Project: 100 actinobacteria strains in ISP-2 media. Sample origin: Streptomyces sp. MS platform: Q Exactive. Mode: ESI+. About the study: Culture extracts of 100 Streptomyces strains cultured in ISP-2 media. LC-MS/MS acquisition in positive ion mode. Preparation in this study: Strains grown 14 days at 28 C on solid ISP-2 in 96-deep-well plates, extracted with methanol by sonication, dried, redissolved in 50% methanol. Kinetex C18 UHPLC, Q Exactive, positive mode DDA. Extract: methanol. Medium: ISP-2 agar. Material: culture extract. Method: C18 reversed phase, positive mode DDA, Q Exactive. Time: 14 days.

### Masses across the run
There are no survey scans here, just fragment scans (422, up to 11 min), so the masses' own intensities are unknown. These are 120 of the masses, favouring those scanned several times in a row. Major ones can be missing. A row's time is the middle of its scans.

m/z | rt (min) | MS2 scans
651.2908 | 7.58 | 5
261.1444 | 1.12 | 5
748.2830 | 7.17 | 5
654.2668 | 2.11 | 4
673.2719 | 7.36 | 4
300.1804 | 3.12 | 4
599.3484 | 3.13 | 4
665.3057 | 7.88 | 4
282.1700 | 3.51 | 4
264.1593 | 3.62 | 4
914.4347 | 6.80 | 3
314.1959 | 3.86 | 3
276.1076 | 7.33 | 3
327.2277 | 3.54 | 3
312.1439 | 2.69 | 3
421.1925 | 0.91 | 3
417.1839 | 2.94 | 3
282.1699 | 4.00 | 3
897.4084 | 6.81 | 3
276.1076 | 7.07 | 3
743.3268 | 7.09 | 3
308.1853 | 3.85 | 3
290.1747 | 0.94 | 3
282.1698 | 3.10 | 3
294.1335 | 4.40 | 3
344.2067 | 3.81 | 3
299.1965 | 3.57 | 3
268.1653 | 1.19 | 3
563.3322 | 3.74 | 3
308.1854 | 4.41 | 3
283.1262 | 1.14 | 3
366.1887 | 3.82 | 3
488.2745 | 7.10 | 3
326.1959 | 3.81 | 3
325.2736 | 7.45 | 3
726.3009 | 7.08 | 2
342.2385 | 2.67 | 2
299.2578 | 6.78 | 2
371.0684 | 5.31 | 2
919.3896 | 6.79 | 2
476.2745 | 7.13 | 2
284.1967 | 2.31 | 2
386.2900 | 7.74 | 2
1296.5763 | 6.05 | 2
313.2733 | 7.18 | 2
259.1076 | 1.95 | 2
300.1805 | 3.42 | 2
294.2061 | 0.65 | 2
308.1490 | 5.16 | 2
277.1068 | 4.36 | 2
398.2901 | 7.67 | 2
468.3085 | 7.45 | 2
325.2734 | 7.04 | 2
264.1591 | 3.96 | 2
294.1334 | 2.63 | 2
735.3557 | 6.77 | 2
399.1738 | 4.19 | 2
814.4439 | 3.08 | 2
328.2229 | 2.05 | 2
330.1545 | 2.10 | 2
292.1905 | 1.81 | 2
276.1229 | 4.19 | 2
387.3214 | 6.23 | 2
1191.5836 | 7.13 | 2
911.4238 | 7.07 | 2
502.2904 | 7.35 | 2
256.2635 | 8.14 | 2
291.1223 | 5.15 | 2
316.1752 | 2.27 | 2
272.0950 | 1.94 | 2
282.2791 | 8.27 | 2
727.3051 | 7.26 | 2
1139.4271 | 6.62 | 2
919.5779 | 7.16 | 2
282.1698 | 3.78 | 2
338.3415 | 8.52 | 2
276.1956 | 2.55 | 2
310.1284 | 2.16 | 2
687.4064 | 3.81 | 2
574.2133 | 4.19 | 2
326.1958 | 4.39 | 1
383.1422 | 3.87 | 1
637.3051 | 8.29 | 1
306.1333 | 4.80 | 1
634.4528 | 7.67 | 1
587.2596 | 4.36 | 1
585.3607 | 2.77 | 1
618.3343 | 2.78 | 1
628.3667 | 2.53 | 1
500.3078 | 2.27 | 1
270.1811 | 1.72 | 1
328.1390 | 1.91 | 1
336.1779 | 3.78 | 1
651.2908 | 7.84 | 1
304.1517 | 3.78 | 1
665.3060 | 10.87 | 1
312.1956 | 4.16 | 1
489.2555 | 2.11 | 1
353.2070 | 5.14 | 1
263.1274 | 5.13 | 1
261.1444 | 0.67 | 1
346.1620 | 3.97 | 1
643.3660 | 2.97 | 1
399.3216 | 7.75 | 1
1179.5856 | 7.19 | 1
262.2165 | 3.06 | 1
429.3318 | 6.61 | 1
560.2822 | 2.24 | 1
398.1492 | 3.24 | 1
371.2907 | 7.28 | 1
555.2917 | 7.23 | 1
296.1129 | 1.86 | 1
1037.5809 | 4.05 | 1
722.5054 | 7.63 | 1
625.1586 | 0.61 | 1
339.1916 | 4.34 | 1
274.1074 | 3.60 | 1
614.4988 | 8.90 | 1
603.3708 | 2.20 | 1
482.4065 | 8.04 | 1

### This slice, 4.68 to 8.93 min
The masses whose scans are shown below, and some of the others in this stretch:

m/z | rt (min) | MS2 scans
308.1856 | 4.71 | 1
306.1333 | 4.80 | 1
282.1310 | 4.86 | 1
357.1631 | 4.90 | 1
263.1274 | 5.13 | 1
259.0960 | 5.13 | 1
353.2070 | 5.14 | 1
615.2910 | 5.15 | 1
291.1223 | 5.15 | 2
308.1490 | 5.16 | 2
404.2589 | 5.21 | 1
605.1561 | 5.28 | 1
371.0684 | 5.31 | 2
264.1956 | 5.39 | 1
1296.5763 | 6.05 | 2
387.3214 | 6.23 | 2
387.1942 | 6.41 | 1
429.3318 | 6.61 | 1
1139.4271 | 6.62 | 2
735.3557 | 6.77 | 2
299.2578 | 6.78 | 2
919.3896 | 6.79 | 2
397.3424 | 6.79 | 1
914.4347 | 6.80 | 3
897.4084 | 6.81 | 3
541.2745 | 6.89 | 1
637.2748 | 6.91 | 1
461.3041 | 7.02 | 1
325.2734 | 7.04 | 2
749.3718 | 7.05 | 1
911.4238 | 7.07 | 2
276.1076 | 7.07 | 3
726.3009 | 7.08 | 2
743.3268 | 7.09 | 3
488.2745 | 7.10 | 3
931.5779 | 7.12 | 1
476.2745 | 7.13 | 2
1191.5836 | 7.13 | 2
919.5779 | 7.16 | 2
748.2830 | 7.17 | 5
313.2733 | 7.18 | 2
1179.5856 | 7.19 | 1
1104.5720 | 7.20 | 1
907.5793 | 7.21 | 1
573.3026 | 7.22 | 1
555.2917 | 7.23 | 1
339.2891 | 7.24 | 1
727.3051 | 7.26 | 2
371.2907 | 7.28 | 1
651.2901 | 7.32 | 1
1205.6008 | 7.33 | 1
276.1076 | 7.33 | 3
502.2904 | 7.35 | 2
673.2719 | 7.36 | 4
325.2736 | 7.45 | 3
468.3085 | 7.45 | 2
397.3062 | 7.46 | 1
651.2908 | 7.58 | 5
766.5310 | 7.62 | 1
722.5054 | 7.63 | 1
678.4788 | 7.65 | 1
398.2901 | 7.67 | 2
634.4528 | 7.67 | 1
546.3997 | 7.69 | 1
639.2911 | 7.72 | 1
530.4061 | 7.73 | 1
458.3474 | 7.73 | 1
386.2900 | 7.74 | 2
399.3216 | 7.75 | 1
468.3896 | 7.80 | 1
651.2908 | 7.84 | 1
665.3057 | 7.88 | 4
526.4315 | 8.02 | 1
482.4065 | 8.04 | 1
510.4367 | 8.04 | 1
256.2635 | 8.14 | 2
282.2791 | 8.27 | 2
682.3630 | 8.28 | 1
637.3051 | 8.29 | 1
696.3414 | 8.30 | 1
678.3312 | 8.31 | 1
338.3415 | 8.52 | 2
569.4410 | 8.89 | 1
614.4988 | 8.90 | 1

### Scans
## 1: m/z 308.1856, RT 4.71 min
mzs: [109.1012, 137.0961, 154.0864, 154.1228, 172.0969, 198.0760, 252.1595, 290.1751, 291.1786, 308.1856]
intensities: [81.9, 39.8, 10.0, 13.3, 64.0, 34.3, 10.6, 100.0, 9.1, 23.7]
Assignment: Ion formula C17H26NO4+; adduct and structure open.
Peak assignments:
109.1012 C8H13+
137.0961 C9H13O+
154.0864 C8H12NO2+
154.1228 C9H16NO+
172.0969 C8H14NO3+
198.0760 C9H12NO4+
252.1595 C14H22NO3+ (C3H4O lost)
290.1751 C17H24NO3+ (H2O lost)
308.1856 precursor
Possible structures for C17H27NO5 [M+H-H2O]+ (probability):
Alpiniamide C, CCC=C(C)C(O)C(C)C(=O)NCC(=O)C(C)=CC(C)C(=O)O 0.11
other 0.89

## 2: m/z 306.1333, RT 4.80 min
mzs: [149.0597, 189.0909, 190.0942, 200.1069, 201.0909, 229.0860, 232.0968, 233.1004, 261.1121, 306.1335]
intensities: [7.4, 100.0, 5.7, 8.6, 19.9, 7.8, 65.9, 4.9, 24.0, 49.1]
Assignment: Likely formula C16H19NO5 ([M+H]+, ion C16H20NO5+).
Peak assignments:
149.0597 C9H9O2+
189.0909 C12H13O2+
200.1069 C13H14NO+
201.0909 C13H13O2+
229.0860 C14H13O3+ (C2H7NO2 lost)
232.0968 C13H14NO3+ (C3H6O2 lost)
261.1121 C15H17O4+ (CH3NO lost)
306.1335 precursor

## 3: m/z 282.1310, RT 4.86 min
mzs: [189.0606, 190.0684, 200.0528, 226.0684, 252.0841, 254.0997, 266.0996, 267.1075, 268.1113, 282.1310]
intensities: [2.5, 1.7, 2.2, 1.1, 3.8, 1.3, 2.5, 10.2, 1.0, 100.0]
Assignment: Ion formula C18H20NS+; adduct and structure open.
Peak assignments:
189.0606 C11H11NS+•
190.0684 C11H12NS+ (C7H8 lost)
200.0528 C12H10NS+ (C6H10 lost)
226.0684 C14H12NS+ (C4H8 lost)
252.0841 C16H14NS+ (C2H6 lost)
254.0997 C16H16NS+ (C2H4 lost)
266.0996 C17H16NS+ (CH4 lost)
267.1075 C17H17NS+•
282.1310 precursor

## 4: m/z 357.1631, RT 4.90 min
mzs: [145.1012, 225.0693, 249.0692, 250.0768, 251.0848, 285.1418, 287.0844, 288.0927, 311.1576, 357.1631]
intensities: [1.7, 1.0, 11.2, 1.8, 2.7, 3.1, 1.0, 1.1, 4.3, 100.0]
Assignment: Ion formula probably C20H25N2O2S+.
Peak assignments:
145.1012 C11H13+
225.0693 C10H13N2O2S+
249.0692 C12H13N2O2S+
250.0768 C12H14N2O2S+•
251.0848 C12H15N2O2S+
285.1418 C17H21N2S+ (C3H4O2 lost)
287.0844 C15H15N2O2S+ (C5H10 lost)
311.1576 C19H23N2S+ (CH2O2 lost)
357.1631 precursor

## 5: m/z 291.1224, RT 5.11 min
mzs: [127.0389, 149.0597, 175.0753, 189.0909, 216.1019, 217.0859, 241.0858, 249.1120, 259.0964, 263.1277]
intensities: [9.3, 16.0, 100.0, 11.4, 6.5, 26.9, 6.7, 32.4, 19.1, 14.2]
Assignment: Ion formula C16H19O5+; adduct and structure open.
Peak assignments:
127.0389 C6H7O3+
149.0597 C9H9O2+
175.0753 C11H11O2+
189.0909 C12H13O2+
217.0859 C13H13O3+ (C3H6O2 lost)
241.0858 C15H13O3+
249.1120 C14H17O4+ (C2H2O lost)
259.0964 C15H15O4+ (CH4O lost)
263.1277 C15H19O4+ (CO lost)

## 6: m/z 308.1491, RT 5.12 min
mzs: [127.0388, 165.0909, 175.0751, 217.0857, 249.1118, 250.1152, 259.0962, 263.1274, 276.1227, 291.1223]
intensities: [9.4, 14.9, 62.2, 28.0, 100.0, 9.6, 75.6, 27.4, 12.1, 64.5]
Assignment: Likely formula C16H21NO5 ([M+H]+, ion C16H22NO5+).
Peak assignments:
127.0388 C6H7O3+
165.0909 C10H13O2+
175.0751 C11H11O2+
217.0857 C13H13O3+ (C3H9NO2 lost)
249.1118 C14H17O4+ (C2H5NO lost)
259.0962 C15H15O4+
263.1274 C15H19O4+ (CH3NO lost)
276.1227 C15H18NO4+ (CH4O lost)
291.1223 C16H19O5+ (NH3 lost)

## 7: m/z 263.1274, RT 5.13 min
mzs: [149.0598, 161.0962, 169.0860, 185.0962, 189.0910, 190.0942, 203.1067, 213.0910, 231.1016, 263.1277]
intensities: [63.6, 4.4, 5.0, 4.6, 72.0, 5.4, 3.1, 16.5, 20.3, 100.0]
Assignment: Likely formula C15H18O4 ([M+H]+, ion C15H19O4+).
Peak assignments:
149.0598 C9H9O2+
161.0962 C11H13O+
169.0860 C9H13O3+ (C6H6O lost)
185.0962 C13H13O+ (C2H6O3 lost)
189.0910 C12H13O2+ (C3H6O2 lost)
203.1067 C13H15O2+ (C2H4O2 lost)
213.0910 C14H13O2+
231.1016 C14H15O3+ (CH4O lost)
263.1277 precursor

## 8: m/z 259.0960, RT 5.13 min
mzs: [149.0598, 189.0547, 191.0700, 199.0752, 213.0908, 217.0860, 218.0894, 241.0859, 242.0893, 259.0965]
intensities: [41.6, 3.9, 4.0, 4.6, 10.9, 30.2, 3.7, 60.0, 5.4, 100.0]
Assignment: Ion formula C15H15O4+; adduct and structure open.
Peak assignments:
149.0598 C9H9O2+
189.0547 C11H9O3+ (C4H6O lost)
191.0700 C11H11O3+ (C4H4O lost)
199.0752 C13H11O2+ (C2H4O2 lost)
213.0908 C14H13O2+ (CH2O2 lost)
217.0860 C13H13O3+ (C2H2O lost)
241.0859 C15H13O3+ (H2O lost)
259.0965 precursor

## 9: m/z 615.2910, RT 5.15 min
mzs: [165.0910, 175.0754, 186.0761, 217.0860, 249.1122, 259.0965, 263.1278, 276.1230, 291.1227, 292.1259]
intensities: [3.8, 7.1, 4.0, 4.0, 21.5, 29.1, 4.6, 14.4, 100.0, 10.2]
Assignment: Appears at about the same time as scan 6, and together they fit one molecule, C16H21NO5, as [M+H]+ there and [2M+H]+ here. From this scan alone: Formula candidates: C32H43N2O10+ 0.29. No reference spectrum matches.

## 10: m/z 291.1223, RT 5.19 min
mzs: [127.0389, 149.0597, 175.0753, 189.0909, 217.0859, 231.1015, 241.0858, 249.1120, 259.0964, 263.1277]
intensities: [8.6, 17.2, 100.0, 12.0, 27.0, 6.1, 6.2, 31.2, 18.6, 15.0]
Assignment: Comes out with scan 6, and together they fit one molecule, C16H21NO5, as [M+H]+ there and [M+H-NH3]+ here. That would make the ion C16H19O5+.
Peak assignments:
127.0389 C6H7O3+
149.0597 C9H9O2+
175.0753 C11H11O2+
189.0909 C12H13O2+
217.0859 C13H13O3+ (C3H6O2 lost)
231.1015 C14H15O3+ (C2H4O2 lost)
241.0858 C15H13O3+
249.1120 C14H17O4+ (C2H2O lost)
259.0964 C15H15O4+ (CH4O lost)
263.1277 C15H19O4+ (CO lost)

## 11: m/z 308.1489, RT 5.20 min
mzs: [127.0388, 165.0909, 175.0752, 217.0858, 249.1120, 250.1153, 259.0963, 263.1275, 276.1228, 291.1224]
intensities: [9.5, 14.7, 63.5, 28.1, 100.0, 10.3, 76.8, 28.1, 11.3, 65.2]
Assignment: Likely formula C16H21NO5 ([M+H]+, ion C16H22NO5+).
Peak assignments:
127.0388 C6H7O3+
165.0909 C10H13O2+
175.0752 C11H11O2+
217.0858 C13H13O3+ (C3H9NO2 lost)
249.1120 C14H17O4+ (C2H5NO lost)
259.0963 C15H15O4+
263.1275 C15H19O4+ (CH3NO lost)
276.1228 C15H18NO4+ (CH4O lost)
291.1224 C16H19O5+ (NH3 lost)

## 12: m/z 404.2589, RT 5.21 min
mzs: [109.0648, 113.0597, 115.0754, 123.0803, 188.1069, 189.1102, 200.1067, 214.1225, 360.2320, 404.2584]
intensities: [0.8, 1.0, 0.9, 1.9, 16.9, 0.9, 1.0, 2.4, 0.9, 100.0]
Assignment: Formula only (level 4): C27H33NO2, [M+H]+.
Peak assignments:
109.0648 C7H9O+
113.0597 C6H9O2+
115.0754 C6H11O2+
123.0803 C8H11O+
188.1069 C12H14NO+
200.1067 C13H14NO+
214.1225 C14H16NO+
360.2320 C25H30NO+ (C2H4O lost)
404.2584 precursor

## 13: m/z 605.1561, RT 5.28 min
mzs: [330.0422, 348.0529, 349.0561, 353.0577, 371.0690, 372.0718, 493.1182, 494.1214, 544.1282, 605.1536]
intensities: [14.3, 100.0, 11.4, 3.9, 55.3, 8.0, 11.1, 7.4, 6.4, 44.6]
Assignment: Formula candidates: C29H30N2NaO9S+ 0.12. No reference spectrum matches.

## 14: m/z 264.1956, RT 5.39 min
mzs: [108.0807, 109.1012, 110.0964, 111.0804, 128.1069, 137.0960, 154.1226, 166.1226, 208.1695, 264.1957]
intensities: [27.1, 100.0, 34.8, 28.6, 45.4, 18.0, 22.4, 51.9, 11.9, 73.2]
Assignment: Ion formula C16H26NO2+; adduct and structure open.
Peak assignments:
108.0807 C7H10N+
109.1012 C8H13+
110.0964 C7H12N+
111.0804 C7H11O+
128.1069 C7H14NO+
137.0960 C9H13O+
154.1226 C9H16NO+
166.1226 C10H16NO+ (C6H10O lost)
208.1695 C13H22NO+ (C3H4O lost)
264.1957 precursor

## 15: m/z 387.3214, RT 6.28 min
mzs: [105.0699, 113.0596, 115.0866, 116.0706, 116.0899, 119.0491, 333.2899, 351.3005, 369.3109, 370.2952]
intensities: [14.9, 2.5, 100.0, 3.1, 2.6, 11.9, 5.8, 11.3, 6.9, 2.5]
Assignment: Tentatively 3-hydroxyhexadecanoyl ornithine, CCCCCCCCCCCCCC(O)CC(=O)NC(CCCN)C(=O)O or a related isomer (C21H42N2O4, [M+H]+). Likely class: Carboxylic acids and derivatives.
Peak assignments:
105.0699 C8H9+
115.0866 C5H11N2O+
119.0491 C8H7O+
333.2899 C21H37N2O+ (3 H2O lost)
351.3005 C21H39N2O2+ (2 H2O lost)
369.3109 C21H41N2O3+ (H2O lost)

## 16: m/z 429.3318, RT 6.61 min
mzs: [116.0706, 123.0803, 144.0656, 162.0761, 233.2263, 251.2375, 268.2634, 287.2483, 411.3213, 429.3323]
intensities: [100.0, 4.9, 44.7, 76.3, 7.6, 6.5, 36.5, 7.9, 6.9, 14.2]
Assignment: Likely formula C23H44N2O5 ([M+H]+, ion C23H45N2O5+).
Peak assignments:
116.0706 C5H10NO2+
123.0803 C8H11O+
144.0656 C6H10NO3+
162.0761 C6H12NO4+
233.2263 C17H29+
251.2375 C17H31O+
268.2634 C17H34NO+
411.3213 C23H43N2O4+ (H2O lost)
429.3323 precursor

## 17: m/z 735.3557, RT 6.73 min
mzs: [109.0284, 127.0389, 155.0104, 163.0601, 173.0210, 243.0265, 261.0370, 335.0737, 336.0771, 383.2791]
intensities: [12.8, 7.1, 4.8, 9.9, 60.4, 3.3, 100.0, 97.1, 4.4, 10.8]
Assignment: Tentatively LPIM1(16:0/0:0), CCCCCCCCCCCCCCCC(=O)OCC(O)COP(=O)(O)OC1C(O)C(O)C(O)C(O)C1OC1OC(CO)C(O)C(O)C1O or a related isomer (C31H59O17P, [M+H]+).
Peak assignments:
109.0284 C6H5O2+
127.0389 C6H7O3+
155.0104 C3H8O5P+
163.0601 C6H11O5+
173.0210 C3H10O6P+
261.0370 C6H14O9P+
335.0737 C9H20O11P+
383.2791 C22H39O5+

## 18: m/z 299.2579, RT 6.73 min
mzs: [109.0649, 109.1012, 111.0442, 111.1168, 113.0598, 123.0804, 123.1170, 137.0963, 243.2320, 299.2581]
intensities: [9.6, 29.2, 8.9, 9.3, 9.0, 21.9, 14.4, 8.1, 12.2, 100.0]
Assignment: Ion formula C18H35O3+; adduct and structure open.
Peak assignments:
109.0649 C7H9O+
109.1012 C8H13+
111.0442 C6H7O2+
111.1168 C8H15+
113.0598 C6H9O2+
123.0804 C8H11O+
123.1170 C9H15+
137.0963 C9H13O+
243.2320 C15H31O2+ (C3H4O lost)
299.2581 precursor

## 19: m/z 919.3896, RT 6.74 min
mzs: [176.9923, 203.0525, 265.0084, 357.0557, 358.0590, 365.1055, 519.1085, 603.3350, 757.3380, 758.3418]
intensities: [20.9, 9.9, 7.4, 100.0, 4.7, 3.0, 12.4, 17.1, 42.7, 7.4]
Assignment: Ion formula probably C37H69NaO22P+. Likely class: Glycerophospholipids.
Peak assignments:
176.9923 C3H7NaO5P+
203.0525 C6H12NaO6+
265.0084 C6H11NaO8P+
519.1085 C15H29NaO16P+
603.3350 C28H52NaO12+
757.3380 C31H59NaO17P+
Possible structures for C37H69O22P [M+Na]+ (probability):
LPIM2(16:0/0:0), CCCCCCCCCCCCCCCC(=O)OCC(O)COP(=O)(O)OC1C(OC2OC(CO)C(O)C(O)C2O)C(O)C(O)C(O)C1OC1OC(CO)C(O)C(O)C1O 0.25
other 0.75

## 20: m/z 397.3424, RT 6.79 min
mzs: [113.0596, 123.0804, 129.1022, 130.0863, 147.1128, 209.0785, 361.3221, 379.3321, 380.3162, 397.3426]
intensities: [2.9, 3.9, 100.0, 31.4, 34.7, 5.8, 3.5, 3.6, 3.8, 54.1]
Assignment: Tentatively the lipid FA 17:1 amide of lysine (C23H44N2O3, [M+H]+).
Peak assignments:
129.1022 C6H13N2O+
130.0863 C6H12NO2+
147.1128 C6H15N2O2+
397.3426 precursor

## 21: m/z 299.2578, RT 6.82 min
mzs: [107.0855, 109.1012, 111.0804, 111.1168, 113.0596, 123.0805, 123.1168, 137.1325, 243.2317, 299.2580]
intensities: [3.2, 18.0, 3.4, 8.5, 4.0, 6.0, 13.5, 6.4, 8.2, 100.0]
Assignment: Ion formula C18H35O3+; adduct and structure open.
Peak assignments:
107.0855 C8H11+
109.1012 C8H13+
111.0804 C7H11O+
111.1168 C8H15+
113.0596 C6H9O2+
123.0805 C8H11O+
123.1168 C9H15+
137.1325 C10H17+
243.2317 C15H31O2+ (C3H4O lost)
299.2580 precursor

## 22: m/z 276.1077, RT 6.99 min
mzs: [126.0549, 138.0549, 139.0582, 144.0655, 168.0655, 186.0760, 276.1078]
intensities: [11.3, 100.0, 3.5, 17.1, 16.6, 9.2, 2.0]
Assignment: Ion formula C11H18NO7+; adduct and structure open. Likely class: Organooxygen compounds.
Peak assignments:
126.0549 C6H8NO2+
138.0549 C7H8NO2+
144.0655 C6H10NO3+
168.0655 C8H10NO3+
186.0760 C8H12NO4+ (C3H6O3 lost)
276.1078 precursor

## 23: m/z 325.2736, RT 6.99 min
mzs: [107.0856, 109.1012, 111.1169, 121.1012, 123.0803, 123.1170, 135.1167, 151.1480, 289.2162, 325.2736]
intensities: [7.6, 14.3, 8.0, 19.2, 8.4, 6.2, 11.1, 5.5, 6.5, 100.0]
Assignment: Ion formula C20H37O3+; adduct and structure open.
Peak assignments:
107.0856 C8H11+
109.1012 C8H13+
111.1169 C8H15+
121.1012 C9H13+
123.0803 C8H11O+
123.1170 C9H15+
135.1167 C10H15+
151.1480 C11H19+
325.2736 precursor

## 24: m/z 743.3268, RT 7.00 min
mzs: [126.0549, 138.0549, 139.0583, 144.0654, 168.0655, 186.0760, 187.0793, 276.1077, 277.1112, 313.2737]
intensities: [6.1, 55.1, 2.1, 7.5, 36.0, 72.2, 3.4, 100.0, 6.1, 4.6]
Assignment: Low-mass fragments fit 168.0655 C8H10NO3+, 144.0654 C6H10NO3+, 138.0549 C7H8NO2+, 126.0549 C6H8NO2+. No formula scored well. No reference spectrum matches.

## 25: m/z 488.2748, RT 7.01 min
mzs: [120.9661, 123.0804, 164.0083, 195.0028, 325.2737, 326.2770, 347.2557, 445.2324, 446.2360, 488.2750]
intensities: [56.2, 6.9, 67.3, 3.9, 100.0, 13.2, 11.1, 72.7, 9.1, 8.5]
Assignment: Likely formula C22H44NO7P ([M+Na]+, ion C22H44NNaO7P+). Likely class: Glycerophospholipids.
Peak assignments:
123.0804 C8H11O+
164.0083 C2H8NNaO4P+
325.2737 C20H37O3+
347.2557 C20H36NaO3+
445.2324 C20H39NaO7P+ (C2H5N lost)
488.2750 precursor

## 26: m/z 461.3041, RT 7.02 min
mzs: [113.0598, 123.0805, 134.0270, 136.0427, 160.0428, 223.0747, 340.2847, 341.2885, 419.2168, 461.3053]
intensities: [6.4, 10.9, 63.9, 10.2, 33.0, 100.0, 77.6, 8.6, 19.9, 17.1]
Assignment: Low-mass fragments fit 123.0805 C8H11O+, 113.0598 C6H9O2+. Formula candidates: C23H45N2O5S+ 0.19. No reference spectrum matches.

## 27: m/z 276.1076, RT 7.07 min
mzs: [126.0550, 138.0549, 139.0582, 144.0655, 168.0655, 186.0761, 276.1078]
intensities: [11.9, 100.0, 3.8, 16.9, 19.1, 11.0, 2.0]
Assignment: Ion formula C11H18NO7+; adduct and structure open.
Peak assignments:
126.0550 C6H8NO2+
138.0549 C7H8NO2+
144.0655 C6H10NO3+
168.0655 C8H10NO3+
186.0761 C8H12NO4+ (C3H6O3 lost)
276.1078 precursor

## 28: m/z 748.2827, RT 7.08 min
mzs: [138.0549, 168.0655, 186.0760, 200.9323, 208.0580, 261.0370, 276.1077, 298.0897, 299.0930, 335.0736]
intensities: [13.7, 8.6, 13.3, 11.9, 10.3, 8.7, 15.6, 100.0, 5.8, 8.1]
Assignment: Low-mass fragments fit 168.0655 C8H10NO3+, 138.0549 C7H8NO2+. No formula scored well. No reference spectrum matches.

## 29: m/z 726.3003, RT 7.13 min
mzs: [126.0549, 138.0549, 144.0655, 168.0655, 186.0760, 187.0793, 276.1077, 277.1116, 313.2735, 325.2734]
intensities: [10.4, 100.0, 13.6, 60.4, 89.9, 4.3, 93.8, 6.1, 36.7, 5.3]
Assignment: Low-mass fragments fit 168.0655 C8H10NO3+, 144.0655 C6H10NO3+, 138.0549 C7H8NO2+, 126.0549 C6H8NO2+. No formula scored well. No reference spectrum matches.

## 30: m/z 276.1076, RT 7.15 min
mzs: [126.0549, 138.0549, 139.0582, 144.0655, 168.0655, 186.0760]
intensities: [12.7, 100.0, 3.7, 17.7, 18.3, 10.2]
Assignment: Ion formula C11H18NO7+; adduct and structure open. Likely class: Organooxygen compounds.
Peak assignments:
126.0549 C6H8NO2+
138.0549 C7H8NO2+
144.0655 C6H10NO3+
168.0655 C8H10NO3+
186.0760 C8H12NO4+ (C3H6O3 lost)

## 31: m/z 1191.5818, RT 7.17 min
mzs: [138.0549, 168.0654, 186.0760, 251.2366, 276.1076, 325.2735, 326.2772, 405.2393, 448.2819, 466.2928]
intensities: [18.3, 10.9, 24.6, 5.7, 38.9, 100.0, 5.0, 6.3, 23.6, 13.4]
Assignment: Tentatively the lipid LPI 17:1 (C26H49O12P, [2M+Na]+). This ion alone may not settle the call.
Peak assignments:
251.2366 C17H31O+
325.2735 C20H37O3+
448.2819 C26H40O6+•

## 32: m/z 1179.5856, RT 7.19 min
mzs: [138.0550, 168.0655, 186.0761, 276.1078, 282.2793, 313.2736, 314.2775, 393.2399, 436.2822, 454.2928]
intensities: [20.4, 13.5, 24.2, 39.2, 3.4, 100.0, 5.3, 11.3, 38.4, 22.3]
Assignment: Low-mass fragments fit 168.0655 C8H10NO3+, 138.0550 C7H8NO2+. No formula scored well. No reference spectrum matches.

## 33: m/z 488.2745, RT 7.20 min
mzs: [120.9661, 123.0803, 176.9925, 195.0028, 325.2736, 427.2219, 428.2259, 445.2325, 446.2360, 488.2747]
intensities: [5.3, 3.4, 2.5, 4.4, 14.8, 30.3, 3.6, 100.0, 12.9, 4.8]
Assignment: Likely formula C22H44NO7P ([M+Na]+, ion C22H44NNaO7P+). Likely class: Glycerophospholipids.
Peak assignments:
195.0028 C3H9NaO6P+
325.2736 C20H37O3+
427.2219 C20H37NaO6P+ (C2H7NO lost)
445.2325 C20H39NaO7P+ (C2H5N lost)
488.2747 precursor

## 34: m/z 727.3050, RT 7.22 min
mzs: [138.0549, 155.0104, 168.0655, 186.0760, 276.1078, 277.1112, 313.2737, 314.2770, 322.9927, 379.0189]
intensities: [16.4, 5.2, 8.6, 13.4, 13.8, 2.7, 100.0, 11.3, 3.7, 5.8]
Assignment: Low-mass fragments fit 168.0655 C8H10NO3+, 138.0549 C7H8NO2+. No formula scored well. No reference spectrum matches.

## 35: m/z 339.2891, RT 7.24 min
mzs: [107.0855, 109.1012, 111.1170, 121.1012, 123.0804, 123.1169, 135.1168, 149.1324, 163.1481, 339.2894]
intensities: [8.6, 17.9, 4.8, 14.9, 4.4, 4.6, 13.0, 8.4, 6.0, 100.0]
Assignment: Tentatively the lipid MG 18:1 (C21H40O4, [M+H-H2O]+).
Peak assignments:
107.0855 C8H11+
109.1012 C8H13+
111.1170 C8H15+
121.1012 C9H13+
123.0804 C8H11O+
123.1169 C9H15+
135.1168 C10H15+
149.1324 C11H17+
163.1481 C12H19+
339.2894 precursor

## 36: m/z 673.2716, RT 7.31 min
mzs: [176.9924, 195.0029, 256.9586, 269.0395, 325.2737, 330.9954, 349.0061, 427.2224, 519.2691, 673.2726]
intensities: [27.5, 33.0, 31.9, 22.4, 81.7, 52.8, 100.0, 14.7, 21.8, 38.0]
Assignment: Ion formula probably C26H52NaO14P2+.
Peak assignments:
176.9924 C3H7NaO5P+
195.0029 C3H9NaO6P+
256.9586 C3H8NaO8P2+
325.2737 C20H37O3+
427.2224 C20H37NaO6P+
519.2691 C23H45NaO9P+
673.2726 precursor

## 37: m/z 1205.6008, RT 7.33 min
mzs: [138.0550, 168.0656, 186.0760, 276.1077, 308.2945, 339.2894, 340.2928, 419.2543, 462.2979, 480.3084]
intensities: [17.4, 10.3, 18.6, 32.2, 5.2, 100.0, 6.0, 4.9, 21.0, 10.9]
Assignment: Low-mass fragments fit 168.0656 C8H10NO3+, 138.0550 C7H8NO2+. No formula scored well. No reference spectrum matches.

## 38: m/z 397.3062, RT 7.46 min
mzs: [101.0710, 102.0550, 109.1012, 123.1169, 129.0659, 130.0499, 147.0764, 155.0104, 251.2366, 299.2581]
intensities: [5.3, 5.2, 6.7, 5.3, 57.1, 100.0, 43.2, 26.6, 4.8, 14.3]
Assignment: Likely formula C22H40N2O4 ([M+H]+, ion C22H41N2O4+). Likely class: Carboxylic acids and derivatives.
Peak assignments:
101.0710 C4H9N2O+
102.0550 C4H8NO2+
109.1012 C8H13+
123.1169 C9H15+
129.0659 C5H9N2O2+
130.0499 C5H8NO3+
147.0764 C5H11N2O3+
251.2366 C17H31O+
299.2581 C18H35O3+ (C4H6N2O lost)

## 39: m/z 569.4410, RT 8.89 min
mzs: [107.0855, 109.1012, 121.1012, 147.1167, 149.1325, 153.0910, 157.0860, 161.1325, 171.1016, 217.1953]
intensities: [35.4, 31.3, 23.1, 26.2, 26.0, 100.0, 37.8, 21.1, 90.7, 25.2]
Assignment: Tentatively CCCC(C)C=C(C)C(O)C(C)C=CCCC(O)C(C)C(O)C(C)C(O)C(C)C1OC(C(C)C(=O)O)CCC1C or a related isomer (C33H60O7, [M+H]+).
Peak assignments:
107.0855 C8H11+
109.1012 C8H13+
121.1012 C9H13+
147.1167 C11H15+
149.1325 C11H17+
153.0910 C9H13O2+
157.0860 C8H13O3+
161.1325 C12H17+
171.1016 C9H15O3+
217.1953 C16H25+
Possible structures for C33H60O7 [M+H]+ (probability):
CCCC(C)C=C(C)C(O)C(C)C=CCCC(O)C(C)C(O)C(C)C(O)C(C)C1OC(C(C)C(=O)O)CCC1C 0.27
CCCCC=C(C)C(O)C(C)C=C(C)CCC(O)C(C)C(O)C(C)C(O)C(C)C1OC(C(C)C(=O)O)CCC1C 0.19
CCCC(O)C=C(C)C(C)C(C)C=CCCC(O)C(C)C(O)C(C)C(O)C(C)C1OC(C(C)C(=O)O)CCC1C 0.04
other 0.50

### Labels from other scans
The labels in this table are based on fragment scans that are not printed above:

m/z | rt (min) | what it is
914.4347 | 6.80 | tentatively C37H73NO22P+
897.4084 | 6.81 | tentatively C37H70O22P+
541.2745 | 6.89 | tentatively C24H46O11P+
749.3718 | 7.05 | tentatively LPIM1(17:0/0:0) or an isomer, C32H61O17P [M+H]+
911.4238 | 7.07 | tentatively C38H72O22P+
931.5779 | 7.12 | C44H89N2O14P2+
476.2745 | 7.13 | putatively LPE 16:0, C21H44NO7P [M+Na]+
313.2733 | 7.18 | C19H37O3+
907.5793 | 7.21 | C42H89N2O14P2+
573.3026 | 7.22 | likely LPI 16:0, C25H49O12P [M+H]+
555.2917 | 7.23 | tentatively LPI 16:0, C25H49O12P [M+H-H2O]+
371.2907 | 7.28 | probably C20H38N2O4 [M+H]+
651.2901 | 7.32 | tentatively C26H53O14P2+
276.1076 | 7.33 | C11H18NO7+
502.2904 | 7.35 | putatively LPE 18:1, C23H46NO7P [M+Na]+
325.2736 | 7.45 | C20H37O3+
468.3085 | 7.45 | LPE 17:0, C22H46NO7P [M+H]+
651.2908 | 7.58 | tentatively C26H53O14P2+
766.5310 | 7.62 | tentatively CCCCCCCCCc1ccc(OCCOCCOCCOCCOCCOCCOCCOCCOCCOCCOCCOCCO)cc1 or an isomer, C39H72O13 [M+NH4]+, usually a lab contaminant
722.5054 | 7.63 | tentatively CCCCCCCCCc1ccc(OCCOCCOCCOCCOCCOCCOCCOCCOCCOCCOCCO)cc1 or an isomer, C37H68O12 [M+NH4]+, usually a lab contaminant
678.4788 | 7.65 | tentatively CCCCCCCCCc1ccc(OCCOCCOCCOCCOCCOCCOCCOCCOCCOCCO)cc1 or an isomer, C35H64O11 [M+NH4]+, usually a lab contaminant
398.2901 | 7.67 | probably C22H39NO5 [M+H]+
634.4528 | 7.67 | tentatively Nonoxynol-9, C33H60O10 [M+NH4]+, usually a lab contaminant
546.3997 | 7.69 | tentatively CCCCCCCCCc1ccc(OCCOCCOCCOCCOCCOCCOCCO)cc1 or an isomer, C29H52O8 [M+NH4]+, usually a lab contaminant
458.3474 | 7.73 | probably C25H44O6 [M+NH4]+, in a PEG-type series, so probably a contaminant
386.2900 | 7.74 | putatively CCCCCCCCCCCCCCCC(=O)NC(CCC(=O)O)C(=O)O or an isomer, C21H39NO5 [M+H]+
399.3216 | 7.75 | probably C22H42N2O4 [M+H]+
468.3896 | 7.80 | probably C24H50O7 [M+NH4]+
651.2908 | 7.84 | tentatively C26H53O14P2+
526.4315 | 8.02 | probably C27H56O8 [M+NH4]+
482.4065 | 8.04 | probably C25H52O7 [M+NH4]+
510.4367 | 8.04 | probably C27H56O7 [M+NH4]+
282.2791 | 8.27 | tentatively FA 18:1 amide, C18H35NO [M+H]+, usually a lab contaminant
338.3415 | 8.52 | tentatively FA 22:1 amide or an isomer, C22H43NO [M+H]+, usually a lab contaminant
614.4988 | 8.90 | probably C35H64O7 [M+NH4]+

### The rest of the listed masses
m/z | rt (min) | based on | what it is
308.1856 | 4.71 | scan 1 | C17H26NO4+
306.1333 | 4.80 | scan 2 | probably C16H19NO5 [M+H]+
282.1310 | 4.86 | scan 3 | C18H20NS+
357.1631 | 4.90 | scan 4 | tentatively C20H25N2O2S+
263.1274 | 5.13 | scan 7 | probably C15H18O4 [M+H]+
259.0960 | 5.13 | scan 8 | C15H15O4+
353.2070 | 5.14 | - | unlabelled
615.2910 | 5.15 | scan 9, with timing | probably [2M+H]+ of the molecule that gives 308.1490 (C16H21NO5)
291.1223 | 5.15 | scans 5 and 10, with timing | probably [M+H-NH3]+ of the molecule that gives 308.1490 (C16H21NO5)
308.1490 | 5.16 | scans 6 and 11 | probably C16H21NO5 [M+H]+
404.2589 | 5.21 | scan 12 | probably C27H33NO2 [M+H]+
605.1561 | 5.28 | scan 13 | unlabelled
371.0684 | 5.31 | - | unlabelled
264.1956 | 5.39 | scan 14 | C16H26NO2+
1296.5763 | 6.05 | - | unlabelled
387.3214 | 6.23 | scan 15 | tentatively 3-hydroxyhexadecanoyl ornithine or an isomer, C21H42N2O4 [M+H]+
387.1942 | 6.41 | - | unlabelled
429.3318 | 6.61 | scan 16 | probably C23H44N2O5 [M+H]+
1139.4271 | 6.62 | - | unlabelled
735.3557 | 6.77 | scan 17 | tentatively LPIM1(16:0/0:0) or an isomer, C31H59O17P [M+H]+
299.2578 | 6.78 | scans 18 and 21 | C18H35O3+
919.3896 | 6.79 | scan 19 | tentatively C37H69NaO22P+
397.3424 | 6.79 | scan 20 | tentatively FA 17:1 amide of lysine, C23H44N2O3 [M+H]+
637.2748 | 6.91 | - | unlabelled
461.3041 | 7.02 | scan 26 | unlabelled
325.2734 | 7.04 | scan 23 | C20H37O3+
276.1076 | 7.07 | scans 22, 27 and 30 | C11H18NO7+
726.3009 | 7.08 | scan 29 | unlabelled
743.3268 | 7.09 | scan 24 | unlabelled
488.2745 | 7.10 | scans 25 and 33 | probably C22H44NO7P [M+Na]+
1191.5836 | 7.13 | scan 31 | tentatively LPI 17:1, C26H49O12P [2M+Na]+, often an added standard
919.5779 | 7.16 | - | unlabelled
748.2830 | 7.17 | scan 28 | unlabelled
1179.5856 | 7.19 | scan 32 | unlabelled
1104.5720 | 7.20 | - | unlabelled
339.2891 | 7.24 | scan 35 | tentatively MG 18:1, C21H40O4 [M+H-H2O]+
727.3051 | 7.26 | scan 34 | unlabelled
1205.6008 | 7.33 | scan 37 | unlabelled
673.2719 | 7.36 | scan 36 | tentatively C26H52NaO14P2+
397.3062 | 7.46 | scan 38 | probably C22H40N2O4 [M+H]+
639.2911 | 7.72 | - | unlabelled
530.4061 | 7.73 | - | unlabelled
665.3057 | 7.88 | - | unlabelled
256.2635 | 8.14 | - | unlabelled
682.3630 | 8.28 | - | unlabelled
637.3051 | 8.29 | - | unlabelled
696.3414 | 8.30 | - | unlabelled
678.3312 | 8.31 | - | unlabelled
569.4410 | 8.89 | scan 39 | tentatively CCCC(C)C=C(C)C(O)C(C)C=CCCC(O)C(C)C(O)C(C)C(O)C(C)C1OC(C(C)C(=O)O)CCC1C or an isomer, C33H60O7 [M+H]+

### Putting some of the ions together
- At 5.16 min, 3 masses probably come from one molecule, C16H21NO5: 308.1490 [M+H]+, 615.2910 [2M+H]+ and 291.1223 [M+H-NH3]+.